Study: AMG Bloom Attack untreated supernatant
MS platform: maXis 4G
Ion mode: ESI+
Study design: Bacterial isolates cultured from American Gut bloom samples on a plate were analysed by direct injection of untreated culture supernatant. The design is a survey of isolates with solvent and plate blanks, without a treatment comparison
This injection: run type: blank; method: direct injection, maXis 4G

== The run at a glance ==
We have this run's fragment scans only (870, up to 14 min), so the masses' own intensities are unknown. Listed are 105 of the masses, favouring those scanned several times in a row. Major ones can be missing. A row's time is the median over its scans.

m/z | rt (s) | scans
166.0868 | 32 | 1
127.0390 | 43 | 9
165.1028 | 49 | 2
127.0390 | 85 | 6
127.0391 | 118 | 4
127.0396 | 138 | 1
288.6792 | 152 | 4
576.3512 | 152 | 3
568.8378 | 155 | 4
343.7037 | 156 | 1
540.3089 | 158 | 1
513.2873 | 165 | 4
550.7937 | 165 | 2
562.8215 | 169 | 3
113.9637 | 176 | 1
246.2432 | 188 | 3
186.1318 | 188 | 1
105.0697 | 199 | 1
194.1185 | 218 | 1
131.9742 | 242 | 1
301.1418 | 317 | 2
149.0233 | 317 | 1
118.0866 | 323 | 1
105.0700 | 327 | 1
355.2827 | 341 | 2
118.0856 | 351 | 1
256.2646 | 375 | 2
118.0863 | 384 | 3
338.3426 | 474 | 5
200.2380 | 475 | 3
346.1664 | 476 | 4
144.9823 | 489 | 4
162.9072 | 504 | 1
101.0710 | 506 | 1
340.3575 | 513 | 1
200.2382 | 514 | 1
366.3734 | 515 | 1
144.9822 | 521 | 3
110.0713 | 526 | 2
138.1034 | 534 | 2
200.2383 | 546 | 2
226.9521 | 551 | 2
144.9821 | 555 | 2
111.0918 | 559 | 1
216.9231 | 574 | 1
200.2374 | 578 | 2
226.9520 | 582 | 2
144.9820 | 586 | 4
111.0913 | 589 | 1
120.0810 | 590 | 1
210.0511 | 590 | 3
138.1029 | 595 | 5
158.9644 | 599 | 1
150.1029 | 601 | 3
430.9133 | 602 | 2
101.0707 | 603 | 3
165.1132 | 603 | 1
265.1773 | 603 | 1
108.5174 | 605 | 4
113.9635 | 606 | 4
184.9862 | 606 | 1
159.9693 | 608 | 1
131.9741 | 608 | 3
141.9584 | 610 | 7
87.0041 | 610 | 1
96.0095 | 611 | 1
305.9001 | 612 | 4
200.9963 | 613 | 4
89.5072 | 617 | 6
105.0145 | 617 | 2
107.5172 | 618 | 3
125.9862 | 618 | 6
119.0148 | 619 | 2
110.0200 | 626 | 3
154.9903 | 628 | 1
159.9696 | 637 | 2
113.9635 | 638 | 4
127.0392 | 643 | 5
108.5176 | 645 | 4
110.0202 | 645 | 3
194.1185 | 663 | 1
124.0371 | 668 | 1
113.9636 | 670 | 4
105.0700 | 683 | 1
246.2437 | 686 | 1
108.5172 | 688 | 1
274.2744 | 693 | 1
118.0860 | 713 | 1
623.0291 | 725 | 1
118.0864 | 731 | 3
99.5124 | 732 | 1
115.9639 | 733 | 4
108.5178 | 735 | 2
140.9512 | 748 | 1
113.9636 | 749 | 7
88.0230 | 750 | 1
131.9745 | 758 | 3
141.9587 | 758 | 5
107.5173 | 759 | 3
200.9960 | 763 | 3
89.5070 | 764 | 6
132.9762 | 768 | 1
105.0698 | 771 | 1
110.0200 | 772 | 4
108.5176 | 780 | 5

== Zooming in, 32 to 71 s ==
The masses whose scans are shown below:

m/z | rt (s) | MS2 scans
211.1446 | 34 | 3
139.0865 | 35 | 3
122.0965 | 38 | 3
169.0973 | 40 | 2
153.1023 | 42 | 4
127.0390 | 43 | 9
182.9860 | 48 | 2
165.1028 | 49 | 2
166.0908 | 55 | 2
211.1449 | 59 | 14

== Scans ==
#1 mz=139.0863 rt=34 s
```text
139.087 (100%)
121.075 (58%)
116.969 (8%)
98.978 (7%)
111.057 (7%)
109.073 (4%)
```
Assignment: Likely formula C7H10N2O ([M+H]+, ion C7H11N2O+).
Fragment ions:
m/z 121.075 C7H9N2+ loss of H2O
m/z 139.087 C7H11N2O+ (precursor)
Ranked candidates for C7H10N2O [M+H]+:
7% 3-(2-methyl-1H-imidazol-5-yl)prop-2-en-1-ol, Cc1ncc(C=CCO)[nH]1
5% (4-amino-5-methyl-3-pyridinyl)methanol, Cc1cncc(CO)c1N
5% 5,6-diaminobicyclo[2.2.1]hepta-2,4-dien-1-ol, NC1=C2C=CC(O)(C2)C1N
83% other

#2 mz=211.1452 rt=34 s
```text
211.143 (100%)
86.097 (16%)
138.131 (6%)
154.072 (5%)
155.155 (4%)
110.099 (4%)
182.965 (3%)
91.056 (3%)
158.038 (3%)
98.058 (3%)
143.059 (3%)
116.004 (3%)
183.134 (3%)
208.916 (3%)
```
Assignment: Best ion formula, uncertain: C11H19N2O2+.

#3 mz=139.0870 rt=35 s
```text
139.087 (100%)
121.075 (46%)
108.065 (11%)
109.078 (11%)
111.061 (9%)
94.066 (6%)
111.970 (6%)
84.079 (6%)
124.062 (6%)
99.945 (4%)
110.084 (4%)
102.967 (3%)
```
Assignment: The ion is C7H11N2O+. A better scan would help confirm this.

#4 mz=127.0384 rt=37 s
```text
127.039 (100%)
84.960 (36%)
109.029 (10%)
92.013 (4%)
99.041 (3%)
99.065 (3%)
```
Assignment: Best ion formula, uncertain: C6H7O3+. A better scan would help confirm this.

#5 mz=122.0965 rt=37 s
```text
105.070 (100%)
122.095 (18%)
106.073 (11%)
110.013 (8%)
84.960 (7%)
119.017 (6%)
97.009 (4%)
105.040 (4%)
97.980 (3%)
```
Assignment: The ion is C8H12N+. A better scan would help confirm this.
Fragment ions:
m/z 105.070 C8H9+ loss of NH3

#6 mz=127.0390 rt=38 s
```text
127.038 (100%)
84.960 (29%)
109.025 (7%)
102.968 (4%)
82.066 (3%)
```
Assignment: Best ion formula, uncertain: C6H7O3+.

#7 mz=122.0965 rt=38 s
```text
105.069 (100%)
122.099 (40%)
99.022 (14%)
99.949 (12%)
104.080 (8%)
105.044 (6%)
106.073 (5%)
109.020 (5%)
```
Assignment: The ion is C8H12N+. A better scan would help confirm this.
Fragment ions:
m/z 105.069 C8H9+ loss of NH3

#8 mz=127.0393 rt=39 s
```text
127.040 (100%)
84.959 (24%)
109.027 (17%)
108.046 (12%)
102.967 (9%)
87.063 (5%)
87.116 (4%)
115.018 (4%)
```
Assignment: Best ion formula, uncertain: C6H7O3+. A better scan would help confirm this.

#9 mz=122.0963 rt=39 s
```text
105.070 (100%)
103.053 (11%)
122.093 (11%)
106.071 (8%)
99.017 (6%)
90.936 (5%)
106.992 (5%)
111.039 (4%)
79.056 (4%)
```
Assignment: The ion is C8H12N+. A better scan would help confirm this.
Fragment ions:
m/z 105.070 C8H9+ loss of NH3

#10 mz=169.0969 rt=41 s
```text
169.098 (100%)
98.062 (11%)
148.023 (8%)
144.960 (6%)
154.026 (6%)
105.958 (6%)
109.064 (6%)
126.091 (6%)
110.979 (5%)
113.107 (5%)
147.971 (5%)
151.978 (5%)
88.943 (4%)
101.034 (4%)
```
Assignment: Best ion formula, uncertain: C8H13N2O2+.

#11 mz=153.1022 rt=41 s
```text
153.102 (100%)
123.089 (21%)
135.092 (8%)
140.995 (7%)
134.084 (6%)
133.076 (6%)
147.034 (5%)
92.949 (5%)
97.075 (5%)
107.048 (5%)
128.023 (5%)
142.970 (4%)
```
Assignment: Best ion formula, uncertain: C8H13N2O+. A better scan would help confirm this.

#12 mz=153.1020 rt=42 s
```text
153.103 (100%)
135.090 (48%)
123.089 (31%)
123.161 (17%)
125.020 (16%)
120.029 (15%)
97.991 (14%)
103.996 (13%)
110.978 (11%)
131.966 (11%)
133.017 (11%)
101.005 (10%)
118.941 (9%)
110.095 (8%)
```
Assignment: Best ion formula, uncertain: C8H13N2O+. A better scan would help confirm this.

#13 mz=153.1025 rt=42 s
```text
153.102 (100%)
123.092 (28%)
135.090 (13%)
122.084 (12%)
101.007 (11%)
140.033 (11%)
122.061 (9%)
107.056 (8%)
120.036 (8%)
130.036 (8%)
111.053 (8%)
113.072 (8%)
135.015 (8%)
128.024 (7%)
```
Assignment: Best ion formula, uncertain: C8H13N2O+.

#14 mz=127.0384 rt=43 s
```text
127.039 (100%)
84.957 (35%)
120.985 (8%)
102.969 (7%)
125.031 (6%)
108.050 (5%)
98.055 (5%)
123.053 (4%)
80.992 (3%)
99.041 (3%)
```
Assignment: Likely inorganic or metal-containing ion.

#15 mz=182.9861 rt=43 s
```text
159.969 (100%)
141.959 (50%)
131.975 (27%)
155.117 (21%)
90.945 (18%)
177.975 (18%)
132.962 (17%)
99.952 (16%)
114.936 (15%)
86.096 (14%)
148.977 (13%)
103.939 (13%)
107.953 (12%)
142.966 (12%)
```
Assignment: Neutral losses: C2H5NO2 to 107.953.

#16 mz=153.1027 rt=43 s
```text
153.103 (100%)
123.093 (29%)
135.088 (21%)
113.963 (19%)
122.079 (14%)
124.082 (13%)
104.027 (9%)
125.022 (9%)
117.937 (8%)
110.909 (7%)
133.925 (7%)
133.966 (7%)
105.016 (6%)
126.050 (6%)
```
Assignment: Best ion formula, uncertain: C8H13N2O+.

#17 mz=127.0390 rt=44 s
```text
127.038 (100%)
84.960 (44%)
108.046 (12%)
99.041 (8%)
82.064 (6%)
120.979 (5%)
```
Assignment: Best ion formula, uncertain: C6H7O3+. A better scan would help confirm this.

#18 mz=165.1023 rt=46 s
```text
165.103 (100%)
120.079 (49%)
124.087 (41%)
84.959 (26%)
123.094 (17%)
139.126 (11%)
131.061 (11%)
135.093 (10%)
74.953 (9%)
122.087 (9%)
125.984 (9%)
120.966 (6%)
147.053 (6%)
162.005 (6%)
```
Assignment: Best ion formula, uncertain: C9H13N2O+. The call may need more than this one scan.

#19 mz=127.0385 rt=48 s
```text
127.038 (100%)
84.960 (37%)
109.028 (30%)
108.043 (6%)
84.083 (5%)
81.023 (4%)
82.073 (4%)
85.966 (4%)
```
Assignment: Best ion formula, uncertain: C6H7O3+.

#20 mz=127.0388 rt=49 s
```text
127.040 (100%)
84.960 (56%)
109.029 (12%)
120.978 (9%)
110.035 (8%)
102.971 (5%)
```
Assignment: Best ion formula, uncertain: C6H7O3+. A better scan would help confirm this.

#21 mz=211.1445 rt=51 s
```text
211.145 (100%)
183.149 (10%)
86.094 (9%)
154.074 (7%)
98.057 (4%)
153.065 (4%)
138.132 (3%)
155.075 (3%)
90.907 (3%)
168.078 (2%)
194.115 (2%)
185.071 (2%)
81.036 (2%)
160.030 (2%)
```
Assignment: Tentatively Cyclo(proline-leucine), CC(C)CC1NC(=O)C2CCCN2C1=O or a related isomer (C11H18N2O2, [M+H]+).

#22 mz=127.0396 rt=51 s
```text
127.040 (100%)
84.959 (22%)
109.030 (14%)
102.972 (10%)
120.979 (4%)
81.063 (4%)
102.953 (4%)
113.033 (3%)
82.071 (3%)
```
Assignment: Best ion formula, uncertain: C6H7O3+.

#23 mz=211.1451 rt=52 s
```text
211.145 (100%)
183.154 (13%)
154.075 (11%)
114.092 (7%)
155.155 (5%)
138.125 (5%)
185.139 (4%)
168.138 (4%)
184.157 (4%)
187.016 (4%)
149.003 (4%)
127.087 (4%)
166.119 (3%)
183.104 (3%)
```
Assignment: Best ion formula, uncertain: C11H19N2O2+.

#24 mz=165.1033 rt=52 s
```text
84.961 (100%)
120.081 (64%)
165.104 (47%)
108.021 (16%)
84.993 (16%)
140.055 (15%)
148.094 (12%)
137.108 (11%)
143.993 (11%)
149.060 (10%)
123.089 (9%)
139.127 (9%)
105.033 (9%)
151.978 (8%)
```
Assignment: Neutral losses: CO to 137.108, CH3NO to 120.081. Fragments with one fitting formula: 137.108 C8H13N2+, 120.081 C8H10N+.

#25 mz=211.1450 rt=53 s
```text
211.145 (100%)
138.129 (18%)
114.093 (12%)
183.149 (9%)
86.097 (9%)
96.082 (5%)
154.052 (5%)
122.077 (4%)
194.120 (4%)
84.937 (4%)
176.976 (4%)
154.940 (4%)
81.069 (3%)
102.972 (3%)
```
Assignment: The ion is C11H19N2O2+. A better scan would help confirm this.

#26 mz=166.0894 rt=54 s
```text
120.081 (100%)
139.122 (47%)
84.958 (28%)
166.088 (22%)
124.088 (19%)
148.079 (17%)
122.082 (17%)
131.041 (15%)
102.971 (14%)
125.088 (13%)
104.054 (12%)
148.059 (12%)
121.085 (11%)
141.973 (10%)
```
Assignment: Neutral losses: H2O to 148.079.

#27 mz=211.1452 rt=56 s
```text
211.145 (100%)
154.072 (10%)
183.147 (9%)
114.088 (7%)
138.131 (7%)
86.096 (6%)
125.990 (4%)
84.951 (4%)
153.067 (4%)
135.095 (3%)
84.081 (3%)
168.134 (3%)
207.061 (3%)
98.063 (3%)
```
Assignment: The ion is C11H19N2O2+.

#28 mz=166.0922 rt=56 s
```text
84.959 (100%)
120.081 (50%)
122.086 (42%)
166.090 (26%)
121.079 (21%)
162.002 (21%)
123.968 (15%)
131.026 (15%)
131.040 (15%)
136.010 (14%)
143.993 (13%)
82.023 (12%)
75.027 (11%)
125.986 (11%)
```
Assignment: No confident match or formula.

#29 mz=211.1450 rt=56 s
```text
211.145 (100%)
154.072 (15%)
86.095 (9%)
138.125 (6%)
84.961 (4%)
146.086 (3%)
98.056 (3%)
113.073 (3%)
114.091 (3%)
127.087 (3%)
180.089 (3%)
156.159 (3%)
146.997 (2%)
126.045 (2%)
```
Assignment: Best ion formula, uncertain: C11H19N2O2+.

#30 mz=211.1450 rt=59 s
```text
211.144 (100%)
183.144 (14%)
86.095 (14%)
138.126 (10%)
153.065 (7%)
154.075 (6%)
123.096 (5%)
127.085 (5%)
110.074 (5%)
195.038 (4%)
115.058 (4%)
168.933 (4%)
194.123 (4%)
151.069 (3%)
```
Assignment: The ion is C11H19N2O2+.

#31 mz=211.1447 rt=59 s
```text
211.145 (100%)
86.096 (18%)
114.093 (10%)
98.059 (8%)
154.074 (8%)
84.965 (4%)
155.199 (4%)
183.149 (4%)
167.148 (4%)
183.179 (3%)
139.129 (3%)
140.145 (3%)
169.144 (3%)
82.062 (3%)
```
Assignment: Tentatively Cyclo(proline-leucine), CC(C)CC1NC(=O)C2CCCN2C1=O or a related isomer (C11H18N2O2, [M+H]+).

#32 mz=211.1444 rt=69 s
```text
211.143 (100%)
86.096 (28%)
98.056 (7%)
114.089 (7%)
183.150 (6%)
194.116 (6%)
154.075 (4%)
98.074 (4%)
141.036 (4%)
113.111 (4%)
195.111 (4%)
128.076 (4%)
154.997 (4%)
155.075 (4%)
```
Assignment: Likely formula C11H18N2O2 ([M+H]+, ion C11H19N2O2+).

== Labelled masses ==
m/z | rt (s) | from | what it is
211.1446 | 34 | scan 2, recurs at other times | tentatively C11H19N2O2+ (perhaps background, or a peak's tail)
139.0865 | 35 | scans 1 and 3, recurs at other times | probably C7H10N2O [M+H]+ (perhaps background, or a peak's tail)
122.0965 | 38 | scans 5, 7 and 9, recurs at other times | probably C8H12N+ (perhaps background, or a peak's tail)
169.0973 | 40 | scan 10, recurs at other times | tentatively C8H13N2O2+ (perhaps background, or a peak's tail)
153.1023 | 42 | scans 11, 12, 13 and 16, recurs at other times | tentatively C8H13N2O+ (perhaps background, or a peak's tail)
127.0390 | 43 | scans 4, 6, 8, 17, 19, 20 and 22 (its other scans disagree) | tentatively C6H7O3+
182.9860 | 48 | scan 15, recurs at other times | unknown (perhaps background, or a peak's tail)
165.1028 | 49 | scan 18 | tentatively C9H13N2O+
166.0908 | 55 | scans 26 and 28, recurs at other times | unknown (perhaps background, or a peak's tail)
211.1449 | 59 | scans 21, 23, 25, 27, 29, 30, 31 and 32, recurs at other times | tentatively Cyclo(proline-leucine) or an isomer, C11H18N2O2 [M+H]+ (perhaps background, or a peak's tail)